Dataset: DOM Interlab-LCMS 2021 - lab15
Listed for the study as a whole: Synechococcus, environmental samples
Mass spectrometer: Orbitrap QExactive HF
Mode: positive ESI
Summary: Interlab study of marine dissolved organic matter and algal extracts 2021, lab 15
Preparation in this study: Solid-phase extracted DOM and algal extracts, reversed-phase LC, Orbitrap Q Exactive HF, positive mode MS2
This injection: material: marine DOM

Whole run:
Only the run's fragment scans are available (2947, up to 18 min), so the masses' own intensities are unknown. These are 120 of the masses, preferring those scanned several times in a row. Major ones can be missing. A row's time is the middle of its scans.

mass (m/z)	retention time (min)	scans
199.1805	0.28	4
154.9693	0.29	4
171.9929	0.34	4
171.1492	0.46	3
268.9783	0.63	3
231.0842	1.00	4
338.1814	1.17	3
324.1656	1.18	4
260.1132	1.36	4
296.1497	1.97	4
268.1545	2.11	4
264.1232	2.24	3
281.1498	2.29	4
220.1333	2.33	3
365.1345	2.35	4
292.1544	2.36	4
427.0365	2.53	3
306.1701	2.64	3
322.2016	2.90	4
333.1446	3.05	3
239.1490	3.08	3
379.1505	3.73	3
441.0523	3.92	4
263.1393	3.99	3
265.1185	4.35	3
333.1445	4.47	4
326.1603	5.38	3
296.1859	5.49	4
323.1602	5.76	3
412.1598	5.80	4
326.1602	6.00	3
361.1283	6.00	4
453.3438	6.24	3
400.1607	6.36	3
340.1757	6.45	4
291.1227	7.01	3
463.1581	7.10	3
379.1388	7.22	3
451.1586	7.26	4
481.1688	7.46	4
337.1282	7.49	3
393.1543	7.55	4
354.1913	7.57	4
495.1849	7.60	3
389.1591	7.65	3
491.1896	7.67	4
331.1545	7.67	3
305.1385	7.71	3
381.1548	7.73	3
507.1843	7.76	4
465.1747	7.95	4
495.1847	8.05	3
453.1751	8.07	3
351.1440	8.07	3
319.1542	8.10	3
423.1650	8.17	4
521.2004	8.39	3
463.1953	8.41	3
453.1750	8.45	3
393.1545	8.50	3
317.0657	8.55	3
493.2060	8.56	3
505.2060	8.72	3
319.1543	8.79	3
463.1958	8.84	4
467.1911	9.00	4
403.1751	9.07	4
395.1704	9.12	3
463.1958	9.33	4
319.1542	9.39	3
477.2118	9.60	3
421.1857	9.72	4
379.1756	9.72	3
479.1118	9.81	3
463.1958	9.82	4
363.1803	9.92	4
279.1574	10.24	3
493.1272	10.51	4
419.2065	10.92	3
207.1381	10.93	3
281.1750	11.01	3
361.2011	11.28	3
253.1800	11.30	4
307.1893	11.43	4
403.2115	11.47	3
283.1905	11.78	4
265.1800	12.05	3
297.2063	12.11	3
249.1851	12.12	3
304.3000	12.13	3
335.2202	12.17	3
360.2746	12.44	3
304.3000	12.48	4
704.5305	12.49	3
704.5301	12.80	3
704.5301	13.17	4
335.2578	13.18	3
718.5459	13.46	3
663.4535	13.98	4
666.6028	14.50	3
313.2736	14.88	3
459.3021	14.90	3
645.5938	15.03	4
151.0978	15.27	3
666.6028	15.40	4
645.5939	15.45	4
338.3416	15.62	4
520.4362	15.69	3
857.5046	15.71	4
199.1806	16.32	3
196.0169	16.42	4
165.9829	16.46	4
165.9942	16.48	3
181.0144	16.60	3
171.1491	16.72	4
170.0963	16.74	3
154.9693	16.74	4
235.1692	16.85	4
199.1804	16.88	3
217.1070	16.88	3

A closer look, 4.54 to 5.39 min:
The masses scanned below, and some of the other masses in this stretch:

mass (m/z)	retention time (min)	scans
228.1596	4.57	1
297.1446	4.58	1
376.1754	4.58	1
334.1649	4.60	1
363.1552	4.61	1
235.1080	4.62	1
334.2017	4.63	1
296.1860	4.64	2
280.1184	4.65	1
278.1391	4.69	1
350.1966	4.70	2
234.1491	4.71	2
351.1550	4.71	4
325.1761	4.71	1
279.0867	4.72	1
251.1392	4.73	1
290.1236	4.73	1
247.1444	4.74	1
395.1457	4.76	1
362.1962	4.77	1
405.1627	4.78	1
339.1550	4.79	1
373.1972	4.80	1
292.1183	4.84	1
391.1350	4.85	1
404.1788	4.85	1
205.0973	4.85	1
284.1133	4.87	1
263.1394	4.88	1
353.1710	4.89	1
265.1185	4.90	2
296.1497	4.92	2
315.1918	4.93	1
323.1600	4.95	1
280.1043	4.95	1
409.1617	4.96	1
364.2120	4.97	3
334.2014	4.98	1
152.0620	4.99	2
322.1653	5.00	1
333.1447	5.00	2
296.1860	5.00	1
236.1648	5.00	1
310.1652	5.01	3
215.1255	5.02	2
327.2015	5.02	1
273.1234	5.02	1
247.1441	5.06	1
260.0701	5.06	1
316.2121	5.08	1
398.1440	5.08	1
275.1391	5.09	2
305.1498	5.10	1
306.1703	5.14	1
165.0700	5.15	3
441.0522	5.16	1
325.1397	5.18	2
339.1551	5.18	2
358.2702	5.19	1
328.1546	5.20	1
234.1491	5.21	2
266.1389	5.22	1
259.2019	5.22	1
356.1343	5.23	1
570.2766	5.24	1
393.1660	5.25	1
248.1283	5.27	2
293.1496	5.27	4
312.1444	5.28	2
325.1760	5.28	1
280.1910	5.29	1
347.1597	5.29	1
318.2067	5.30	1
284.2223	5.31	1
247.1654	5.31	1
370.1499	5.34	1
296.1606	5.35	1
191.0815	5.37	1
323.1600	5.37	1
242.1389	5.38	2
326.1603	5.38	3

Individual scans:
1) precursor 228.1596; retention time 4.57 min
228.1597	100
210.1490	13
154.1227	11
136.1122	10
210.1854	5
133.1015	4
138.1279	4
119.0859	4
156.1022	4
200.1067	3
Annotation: Likely formula C12H21NO3 ([M+H]+, ion C12H22NO3+). (p = 0.87).
Fragment ions: 119.0859 C9H11+; 133.1015 C10H13+; 136.1122 C9H14N+ (C3H8O3 lost); 138.1279 C9H16N+ (C3H6O3 lost); 154.1227 C9H16NO+ (C3H6O2 lost); 156.1022 C8H14NO2+ (C4H8O lost); 210.1490 C12H20NO2+ (H2O lost); 228.1597 C12H22NO3+ (precursor)

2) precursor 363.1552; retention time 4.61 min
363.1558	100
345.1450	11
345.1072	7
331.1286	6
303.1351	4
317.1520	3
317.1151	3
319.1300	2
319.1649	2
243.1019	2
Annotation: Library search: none. No confident formula. Precursor loses H2O to 345.1450, C2H6O to 317.1151, C2H4O2 to 303.1351.

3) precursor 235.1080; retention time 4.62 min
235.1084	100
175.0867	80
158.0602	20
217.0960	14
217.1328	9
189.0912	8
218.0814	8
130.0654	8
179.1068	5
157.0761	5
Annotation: Likely formula C12H14N2O3 ([M+H]+, ion C12H15N2O3+). (p = 0.82).
Fragment ions: 130.0654 C9H8N+ (C3H7NO3 lost); 157.0761 C10H9N2+ (C2H6O3 lost); 158.0602 C10H8NO+ (C2H7NO2 lost); 175.0867 C10H11N2O+ (C2H4O2 lost); 179.1068 C11H15O2+ (CN2O lost); 218.0814 C12H12NO3+ (NH3 lost); 235.1084 C12H15N2O3+ (precursor)

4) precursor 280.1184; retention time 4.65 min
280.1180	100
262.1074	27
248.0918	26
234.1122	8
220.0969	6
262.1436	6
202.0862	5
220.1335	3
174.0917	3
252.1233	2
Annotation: Tentative composition C14H18NO5+. (p = 0.80).
Fragment ions: 174.0917 C11H12NO+ (C3H6O4 lost); 202.0862 C12H12NO2+ (C2H6O3 lost); 220.0969 C12H14NO3+ (C2H4O2 lost); 248.0918 C13H14NO4+ (CH4O lost); 252.1233 C13H18NO4+ (CO lost); 262.1074 C14H16NO4+ (H2O lost); 280.1180 C14H18NO5+ (precursor)

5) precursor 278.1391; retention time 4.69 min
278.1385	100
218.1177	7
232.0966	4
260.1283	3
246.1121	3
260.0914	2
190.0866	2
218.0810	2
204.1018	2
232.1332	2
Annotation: Composition C15H20NO4+; not identified further. (p = 1.00).
Fragment ions: 190.0866 C11H12NO2+ (C4H8O2 lost); 204.1018 C12H14NO2+ (C3H6O2 lost); 218.0810 C12H12NO3+ (C3H8O lost); 218.1177 C13H16NO2+ (C2H4O2 lost); 232.1332 C14H18NO2+ (CH2O2 lost); 260.1283 C15H18NO3+ (H2O lost); 278.1385 C15H20NO4+ (precursor)

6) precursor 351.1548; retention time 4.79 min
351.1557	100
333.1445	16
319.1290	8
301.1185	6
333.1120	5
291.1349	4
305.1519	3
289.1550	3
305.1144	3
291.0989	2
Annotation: Tentative composition C17H23N2O6+. (p = 0.75).
Fragment ions: 289.1550 C16H21N2O3+ (CH2O3 lost); 291.0989 C14H15N2O5+ (C3H8O lost); 291.1349 C15H19N2O4+ (C2H4O2 lost); 301.1185 C16H17N2O4+; 305.1144 C15H17N2O5+ (C2H6O lost); 305.1519 C16H21N2O4+ (CH2O2 lost); 319.1290 C16H19N2O5+ (CH4O lost); 333.1445 C17H21N2O5+ (H2O lost); 351.1557 C17H23N2O6+ (precursor)

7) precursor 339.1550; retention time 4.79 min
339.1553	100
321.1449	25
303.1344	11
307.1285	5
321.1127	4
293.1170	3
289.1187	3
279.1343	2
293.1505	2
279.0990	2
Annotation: Composition C16H23N2O6+; not identified further. This ion alone may not settle the call. (p = 0.97).
Fragment ions: 279.0990 C13H15N2O5+ (C3H8O lost); 279.1343 C14H19N2O4+ (C2H4O2 lost); 289.1187 C15H17N2O4+; 293.1505 C15H21N2O4+ (CH2O2 lost); 303.1344 C16H19N2O4+ (2 H2O lost); 321.1449 C16H21N2O5+ (H2O lost); 339.1553 C16H23N2O6+ (precursor)

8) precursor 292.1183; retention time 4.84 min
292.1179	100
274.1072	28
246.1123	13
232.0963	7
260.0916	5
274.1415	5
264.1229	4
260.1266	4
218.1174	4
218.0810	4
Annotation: Likely formula C15H17NO5 ([M+H]+, ion C15H18NO5+).

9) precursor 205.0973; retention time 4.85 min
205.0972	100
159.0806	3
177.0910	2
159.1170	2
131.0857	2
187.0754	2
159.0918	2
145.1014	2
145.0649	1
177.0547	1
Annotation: Composition C11H13N2O2+; not identified further.

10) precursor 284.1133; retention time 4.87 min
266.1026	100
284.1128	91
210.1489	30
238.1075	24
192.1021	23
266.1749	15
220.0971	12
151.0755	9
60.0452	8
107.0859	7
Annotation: Likely formula C13H17NO6 ([M+H]+, ion C13H18NO6+). (p = 0.87).
Fragment ions: 60.0452 C2H6NO+; 107.0859 C8H11+ (C5H7NO6 lost); 151.0755 C9H11O2+ (C4H7NO4 lost); 192.1021 C11H14NO2+ (C2H4O4 lost); 220.0971 C12H14NO3+ (CH2O2 + H2O lost); 238.1075 C12H16NO4+ (CH2O2 lost); 266.1026 C13H16NO5+ (H2O lost); 284.1128 C13H18NO6+ (precursor)

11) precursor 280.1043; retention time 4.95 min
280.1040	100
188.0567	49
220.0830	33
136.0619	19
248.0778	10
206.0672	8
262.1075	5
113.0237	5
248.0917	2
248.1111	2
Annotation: Likely formula C11H13N5O4 ([M+H]+, ion C11H14N5O4+). (p = 0.97).
Fragment ions: 113.0237 C5H5O3+ (C6H9N5O lost); 188.0567 C8H6N5O+ (C3H8O3 lost); 206.0672 C8H8N5O2+ (C3H6O2 lost); 220.0830 C9H10N5O2+ (C2H4O2 lost); 248.0778 C10H10N5O3+ (CH4O lost); 280.1040 C11H14N5O4+ (precursor)
Candidates for C11H13N5O4 [M+H]+, with the chance of each: COC(=O)CC(Nc1ncnc2nc[nH]c12)C(=O)OC (in silico) (0.17); not listed (0.83)

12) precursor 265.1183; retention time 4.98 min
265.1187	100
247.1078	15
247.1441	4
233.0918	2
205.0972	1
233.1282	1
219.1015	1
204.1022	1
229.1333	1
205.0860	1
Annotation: Composition C13H17N2O4+; not identified further. (p = 1.00).
Fragment ions: 204.1022 C12H14NO2+ (CH3NO2 lost); 205.0860 C12H13O3+ (CH4N2O lost); 205.0972 C11H13N2O2+ (C2H4O2 lost); 247.1078 C13H15N2O3+ (H2O lost); 265.1187 C13H17N2O4+ (precursor)

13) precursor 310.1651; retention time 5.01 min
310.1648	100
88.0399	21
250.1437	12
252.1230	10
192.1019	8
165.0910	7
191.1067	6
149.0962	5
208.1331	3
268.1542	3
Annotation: Composition C16H24NO5+; not identified further. (p = 1.00).
Fragment ions: 88.0399 C3H6NO2+; 149.0962 C10H13O+ (C6H11NO4 lost); 165.0910 C10H13O2+ (C6H11NO3 lost); 191.1067 C12H15O2+ (C4H9NO3 lost); 192.1019 C11H14NO2+ (C5H10O3 lost); 208.1331 C12H18NO2+ (C4H6O3 lost); 250.1437 C14H20NO3+ (C2H4O2 lost); 252.1230 C13H18NO4+ (C3H6O lost); 310.1648 C16H24NO5+ (precursor)

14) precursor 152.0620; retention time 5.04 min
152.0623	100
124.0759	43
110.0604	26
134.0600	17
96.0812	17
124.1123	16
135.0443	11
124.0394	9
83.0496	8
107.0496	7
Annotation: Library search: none. No confident formula.

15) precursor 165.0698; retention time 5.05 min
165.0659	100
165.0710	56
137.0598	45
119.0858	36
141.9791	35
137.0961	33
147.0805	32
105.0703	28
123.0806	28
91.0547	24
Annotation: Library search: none. No confident formula. By mass alone: 91.0547 C7H7+. Possible markers: 91.0547 (benzyl or tropylium).

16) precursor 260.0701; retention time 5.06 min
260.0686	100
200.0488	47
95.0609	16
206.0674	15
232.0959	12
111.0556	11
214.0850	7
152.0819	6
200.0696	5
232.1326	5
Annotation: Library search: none. No confident formula. Precursor loses C2H4O2 to 200.0488. By mass alone: 152.0819 C7H10N3O+, 111.0556 C5H7N2O+, 95.0609 C5H7N2+.

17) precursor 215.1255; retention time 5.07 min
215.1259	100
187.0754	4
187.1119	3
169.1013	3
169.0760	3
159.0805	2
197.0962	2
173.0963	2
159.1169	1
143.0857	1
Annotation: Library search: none. No confident formula.

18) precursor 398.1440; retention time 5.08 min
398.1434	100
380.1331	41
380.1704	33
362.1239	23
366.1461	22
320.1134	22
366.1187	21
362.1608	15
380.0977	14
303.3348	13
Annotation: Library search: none. No confident formula. Precursor loses CH4O to 366.1187, 2 H2O to 362.1239.

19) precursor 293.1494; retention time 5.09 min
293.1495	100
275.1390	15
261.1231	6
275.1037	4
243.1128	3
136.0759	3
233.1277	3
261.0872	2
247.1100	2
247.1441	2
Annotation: Tentative composition C15H21N2O4+. (p = 0.84).
Fragment ions: 136.0759 C8H10NO+ (C7H11NO3 lost); 243.1128 C14H15N2O2+; 247.1441 C14H19N2O2+ (CH2O2 lost); 275.1390 C15H19N2O3+ (H2O lost); 293.1495 C15H21N2O4+ (precursor)

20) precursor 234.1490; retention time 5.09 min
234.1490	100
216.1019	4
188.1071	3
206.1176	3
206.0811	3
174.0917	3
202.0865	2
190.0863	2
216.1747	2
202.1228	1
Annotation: Composition C14H20NO2+; not identified further. (p = 0.95).
Fragment ions: 174.0917 C11H12NO+ (C3H8O lost); 188.1071 C12H14NO+ (C2H6O lost); 190.0863 C11H12NO2+ (C3H8 lost); 202.1228 C13H16NO+ (CH4O lost); 206.1176 C12H16NO2+ (C2H4 lost); 234.1490 C14H20NO2+ (precursor)

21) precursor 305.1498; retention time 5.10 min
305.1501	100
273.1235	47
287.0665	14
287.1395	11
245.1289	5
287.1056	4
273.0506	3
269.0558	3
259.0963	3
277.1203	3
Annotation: Composition C16H21N2O4+; not identified further. (p = 0.99).
Fragment ions: 245.1289 C14H17N2O2+ (C2H4O2 lost); 273.1235 C15H17N2O3+ (CH4O lost); 277.1203 C14H17N2O4+ (C2H4 lost); 287.1395 C16H19N2O3+ (H2O lost); 305.1501 C16H21N2O4+ (precursor)

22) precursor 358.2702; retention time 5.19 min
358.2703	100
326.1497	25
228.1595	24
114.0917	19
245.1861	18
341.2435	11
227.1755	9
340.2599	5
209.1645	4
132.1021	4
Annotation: Composition C18H36N3O4+; not identified further. (p = 1.00).
Fragment ions: 114.0917 C6H12NO+; 132.1021 C6H14NO2+; 227.1755 C12H23N2O2+ (C6H13NO2 lost); 228.1595 C12H22NO3+ (C6H14N2O lost); 245.1861 C12H25N2O3+ (C6H11NO lost); 340.2599 C18H34N3O3+ (H2O lost); 341.2435 C18H33N2O4+ (NH3 lost); 358.2703 C18H36N3O4+ (precursor)

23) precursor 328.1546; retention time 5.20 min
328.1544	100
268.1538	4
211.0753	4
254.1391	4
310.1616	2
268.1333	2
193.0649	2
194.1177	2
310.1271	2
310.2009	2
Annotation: Likely formula C19H21NO4 ([M+H]+, ion C19H22NO4+).

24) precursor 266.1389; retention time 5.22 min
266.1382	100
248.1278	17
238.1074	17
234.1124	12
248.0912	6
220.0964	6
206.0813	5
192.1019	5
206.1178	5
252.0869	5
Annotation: Composition C14H20NO4+; not identified further. (p = 1.00).
Fragment ions: 192.1019 C11H14NO2+ (C3H6O2 lost); 206.0813 C11H12NO3+ (C3H8O lost); 206.1178 C12H16NO2+ (C2H4O2 lost); 234.1124 C13H16NO3+ (CH4O lost); 238.1074 C12H16NO4+ (C2H4 lost); 266.1382 C14H20NO4+ (precursor)

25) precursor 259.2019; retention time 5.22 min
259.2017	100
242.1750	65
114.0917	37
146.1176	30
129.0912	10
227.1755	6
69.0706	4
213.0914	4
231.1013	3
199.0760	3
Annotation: Likely formula C13H26N2O3 ([M+H]+, ion C13H27N2O3+). (p = 0.96). Class: Fatty Acyls.
Fragment ions: 69.0706 C5H9+ (C8H18N2O3 lost); 114.0917 C6H12NO+ (C7H15NO2 lost); 129.0912 C7H13O2+ (C6H14N2O lost); 146.1176 C7H16NO2+ (C6H11NO lost); 227.1755 C12H23N2O2+ (CH4O lost); 242.1750 C13H24NO3+ (NH3 lost); 259.2017 C13H27N2O3+ (precursor)
Candidates for C13H26N2O3 [M+H]+, with the chance of each: methyl 6-(6-aminohexanoylamino)hexanoate, COC(=O)CCCCCNC(=O)CCCCCN (in silico) (0.21); not listed (0.79)

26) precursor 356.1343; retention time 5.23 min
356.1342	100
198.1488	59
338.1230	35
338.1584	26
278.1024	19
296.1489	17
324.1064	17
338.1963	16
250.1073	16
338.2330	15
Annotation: Tentative composition C16H22NO8+.

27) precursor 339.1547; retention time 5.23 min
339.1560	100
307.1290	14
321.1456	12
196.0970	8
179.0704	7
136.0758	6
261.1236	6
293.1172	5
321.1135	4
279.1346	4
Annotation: Tentatively COC(=O)C(N)CCC(=O)NC(Cc1ccc(O)cc1)C(=O)OC or a related isomer (C16H22N2O6, [M+H]+). (p = 0.51).
Fragment ions: 136.0758 C8H10NO+; 179.0704 C10H11O3+ (C6H12N2O3 lost); 196.0970 C10H14NO3+ (C6H9NO3 lost); 261.1236 C14H17N2O3+ (C2H6O3 lost); 279.1346 C14H19N2O4+ (C2H4O2 lost); 307.1290 C15H19N2O5+ (CH4O lost); 321.1456 C16H21N2O5+ (H2O lost); 339.1560 C16H23N2O6+ (precursor)
Candidates for C16H22N2O6 [M+H]+, with the chance of each: COC(=O)C(N)CCC(=O)NC(Cc1ccc(O)cc1)C(=O)OC (0.25); not listed (0.75)

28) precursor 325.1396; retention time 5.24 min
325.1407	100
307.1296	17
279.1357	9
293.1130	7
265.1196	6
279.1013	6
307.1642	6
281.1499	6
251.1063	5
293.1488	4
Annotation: Likely formula C15H20N2O6 ([M+H]+, ion C15H21N2O6+). (p = 0.77).
Fragment ions: 265.1196 C13H17N2O4+ (C2H4O2 lost); 279.1357 C14H19N2O4+ (CH2O2 lost); 281.1499 C14H21N2O4+ (CO2 lost); 307.1296 C15H19N2O5+ (H2O lost); 325.1407 C15H21N2O6+ (precursor)

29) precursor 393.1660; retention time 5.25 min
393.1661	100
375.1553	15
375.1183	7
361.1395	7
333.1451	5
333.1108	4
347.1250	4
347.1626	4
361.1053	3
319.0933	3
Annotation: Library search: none. No confident formula. Precursor loses CH2O2 to 347.1626, C2H6O to 347.1250, C2H4O2 to 333.1451.

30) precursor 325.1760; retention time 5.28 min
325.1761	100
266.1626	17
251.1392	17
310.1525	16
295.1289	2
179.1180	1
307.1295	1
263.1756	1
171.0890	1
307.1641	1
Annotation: Likely formula C16H24N2O5 ([M+H]+, ion C16H25N2O5+). A better scan would help confirm this. (p = 0.80).
Fragment ions: 179.1180 C10H15N2O+ (C6H10O4 lost); 251.1392 C13H19N2O3+ (C3H6O2 lost); 263.1756 C15H23N2O2+ (CH2O3 lost); 266.1626 C14H22N2O3+•; 295.1289 C14H19N2O5+ (C2H6 lost); 310.1525 C15H22N2O5+•; 325.1761 C16H25N2O5+ (precursor)
Candidates for C16H24N2O5 [M+H]+, with the chance of each: COC1=C(NC2=CCCCC2)CC(O)(CO)CC1=NCC(=O)O (in silico) (0.12); not listed (0.88)

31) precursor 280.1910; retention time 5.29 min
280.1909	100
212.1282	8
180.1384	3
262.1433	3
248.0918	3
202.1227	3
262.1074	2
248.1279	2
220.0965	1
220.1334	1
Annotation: Tentative composition C16H26NO3+. (p = 0.81).
Fragment ions: 180.1384 C11H18NO+ (C5H8O2 lost); 202.1227 C13H16NO+; 212.1282 C11H18NO3+ (C5H8 lost); 220.1334 C13H18NO2+ (C3H8O lost); 280.1909 C16H26NO3+ (precursor)

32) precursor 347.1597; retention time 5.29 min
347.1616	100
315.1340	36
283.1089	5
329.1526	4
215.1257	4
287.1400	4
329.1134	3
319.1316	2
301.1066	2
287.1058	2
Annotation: Likely formula C18H22N2O5 ([M+H]+, ion C18H23N2O5+). (p = 0.83).
Fragment ions: 283.1089 C16H15N2O3+; 287.1400 C16H19N2O3+ (C2H4O2 lost); 315.1340 C17H19N2O4+ (CH4O lost); 347.1616 C18H23N2O5+ (precursor)

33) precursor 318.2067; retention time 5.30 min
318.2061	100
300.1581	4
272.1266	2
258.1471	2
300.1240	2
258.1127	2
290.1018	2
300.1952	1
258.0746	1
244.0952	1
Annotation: Tentative composition C19H28NO3+.

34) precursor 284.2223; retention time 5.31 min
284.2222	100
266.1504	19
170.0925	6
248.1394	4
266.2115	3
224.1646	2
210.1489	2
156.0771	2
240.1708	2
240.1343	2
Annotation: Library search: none. No confident formula. Precursor loses H2O to 266.2115.

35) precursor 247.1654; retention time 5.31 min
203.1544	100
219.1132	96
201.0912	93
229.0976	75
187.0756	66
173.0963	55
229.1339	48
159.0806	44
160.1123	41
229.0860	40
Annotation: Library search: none. No confident formula.

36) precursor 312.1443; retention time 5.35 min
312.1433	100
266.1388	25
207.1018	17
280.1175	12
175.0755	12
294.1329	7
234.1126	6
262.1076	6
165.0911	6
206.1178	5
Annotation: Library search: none. No confident formula. Precursor loses CH2O2 to 266.1388.

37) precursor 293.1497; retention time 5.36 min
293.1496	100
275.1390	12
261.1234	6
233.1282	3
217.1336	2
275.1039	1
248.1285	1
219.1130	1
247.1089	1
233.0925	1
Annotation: Composition C15H21N2O4+; not identified further. A better scan would help confirm this. (p = 0.93).
Fragment ions: 217.1336 C13H17N2O+ (C2H4O3 lost); 219.1130 C12H15N2O2+ (C3H6O2 lost); 233.0925 C12H13N2O3+ (C3H8O lost); 247.1089 C13H15N2O3+ (C2H6O lost); 248.1285 C14H18NO3+ (CH3NO lost); 261.1234 C14H17N2O3+ (CH4O lost); 275.1390 C15H19N2O3+ (H2O lost); 293.1496 C15H21N2O4+ (precursor)

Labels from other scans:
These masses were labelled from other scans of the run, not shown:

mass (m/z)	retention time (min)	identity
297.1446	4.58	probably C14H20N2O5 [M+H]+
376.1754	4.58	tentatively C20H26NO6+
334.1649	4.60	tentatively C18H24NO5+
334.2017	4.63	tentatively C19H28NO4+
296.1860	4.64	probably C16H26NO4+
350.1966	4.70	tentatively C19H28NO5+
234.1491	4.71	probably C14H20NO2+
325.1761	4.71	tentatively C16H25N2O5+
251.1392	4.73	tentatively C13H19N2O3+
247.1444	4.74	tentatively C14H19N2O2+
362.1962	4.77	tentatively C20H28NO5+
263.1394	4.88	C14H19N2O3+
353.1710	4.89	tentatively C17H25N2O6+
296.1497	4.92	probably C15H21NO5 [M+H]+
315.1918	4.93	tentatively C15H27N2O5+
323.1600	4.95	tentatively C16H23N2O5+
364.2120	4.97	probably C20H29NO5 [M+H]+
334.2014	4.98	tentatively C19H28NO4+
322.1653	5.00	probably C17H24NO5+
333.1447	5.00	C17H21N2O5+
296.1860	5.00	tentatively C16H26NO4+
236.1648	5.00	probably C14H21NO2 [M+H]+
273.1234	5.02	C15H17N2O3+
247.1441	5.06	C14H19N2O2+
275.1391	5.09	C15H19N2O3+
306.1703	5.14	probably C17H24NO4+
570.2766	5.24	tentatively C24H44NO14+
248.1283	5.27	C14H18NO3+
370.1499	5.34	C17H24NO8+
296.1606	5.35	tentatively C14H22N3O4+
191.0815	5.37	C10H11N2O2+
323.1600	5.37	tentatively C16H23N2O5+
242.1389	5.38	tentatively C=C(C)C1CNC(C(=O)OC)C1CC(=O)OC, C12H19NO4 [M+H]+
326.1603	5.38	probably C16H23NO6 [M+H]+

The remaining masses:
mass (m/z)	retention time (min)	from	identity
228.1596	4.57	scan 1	probably C12H21NO3 [M+H]+
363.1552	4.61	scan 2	unknown
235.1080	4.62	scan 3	probably C12H14N2O3 [M+H]+
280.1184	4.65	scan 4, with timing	probably [M+H-NH3]+ of the molecule that gives 297.1446 (C14H20N2O5)
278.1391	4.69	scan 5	C15H20NO4+
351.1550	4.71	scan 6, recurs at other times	tentatively C17H23N2O6+ (perhaps background, or a peak's tail)
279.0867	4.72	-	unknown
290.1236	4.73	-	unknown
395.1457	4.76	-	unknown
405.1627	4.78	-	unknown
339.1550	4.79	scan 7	probably C16H23N2O6+
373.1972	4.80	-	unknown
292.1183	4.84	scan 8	probably C15H17NO5 [M+H]+
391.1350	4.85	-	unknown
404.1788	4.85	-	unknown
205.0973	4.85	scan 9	probably C11H13N2O2+
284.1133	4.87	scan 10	probably C13H17NO6 [M+H]+
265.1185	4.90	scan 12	C13H17N2O4+
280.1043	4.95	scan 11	probably C11H13N5O4 [M+H]+
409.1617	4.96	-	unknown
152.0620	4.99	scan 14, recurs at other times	unknown (perhaps background, or a peak's tail)
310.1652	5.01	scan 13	C16H24NO5+
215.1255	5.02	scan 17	unknown
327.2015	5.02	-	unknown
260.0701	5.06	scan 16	unknown
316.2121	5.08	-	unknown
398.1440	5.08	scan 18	unknown
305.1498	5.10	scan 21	C16H21N2O4+
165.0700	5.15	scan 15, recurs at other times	unknown (perhaps background, or a peak's tail)
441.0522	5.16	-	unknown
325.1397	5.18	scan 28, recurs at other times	probably C15H20N2O6 [M+H]+ (perhaps background, or a peak's tail)
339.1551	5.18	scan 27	tentatively COC(=O)C(N)CCC(=O)NC(Cc1ccc(O)cc1)C(=O)OC or an isomer, C16H22N2O6 [M+H]+
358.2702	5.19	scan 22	C18H36N3O4+
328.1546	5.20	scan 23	probably C19H21NO4 [M+H]+
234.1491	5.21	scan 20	C14H20NO2+
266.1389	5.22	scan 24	C14H20NO4+
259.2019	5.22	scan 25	probably C13H26N2O3 [M+H]+
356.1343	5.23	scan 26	tentatively C16H22NO8+
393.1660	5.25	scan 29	unknown
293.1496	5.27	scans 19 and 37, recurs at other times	tentatively C15H21N2O4+ (perhaps background, or a peak's tail)
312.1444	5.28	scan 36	unknown
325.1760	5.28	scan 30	probably C16H24N2O5 [M+H]+
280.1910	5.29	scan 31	tentatively C16H26NO3+
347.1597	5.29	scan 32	probably C18H22N2O5 [M+H]+
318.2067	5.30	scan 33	tentatively C19H28NO3+
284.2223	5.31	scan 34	unknown
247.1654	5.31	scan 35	unknown

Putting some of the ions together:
- At 4.58 min, 2 masses probably come from one molecule, C14H20N2O5: 297.1446 [M+H]+ and 280.1184 [M+H-NH3]+.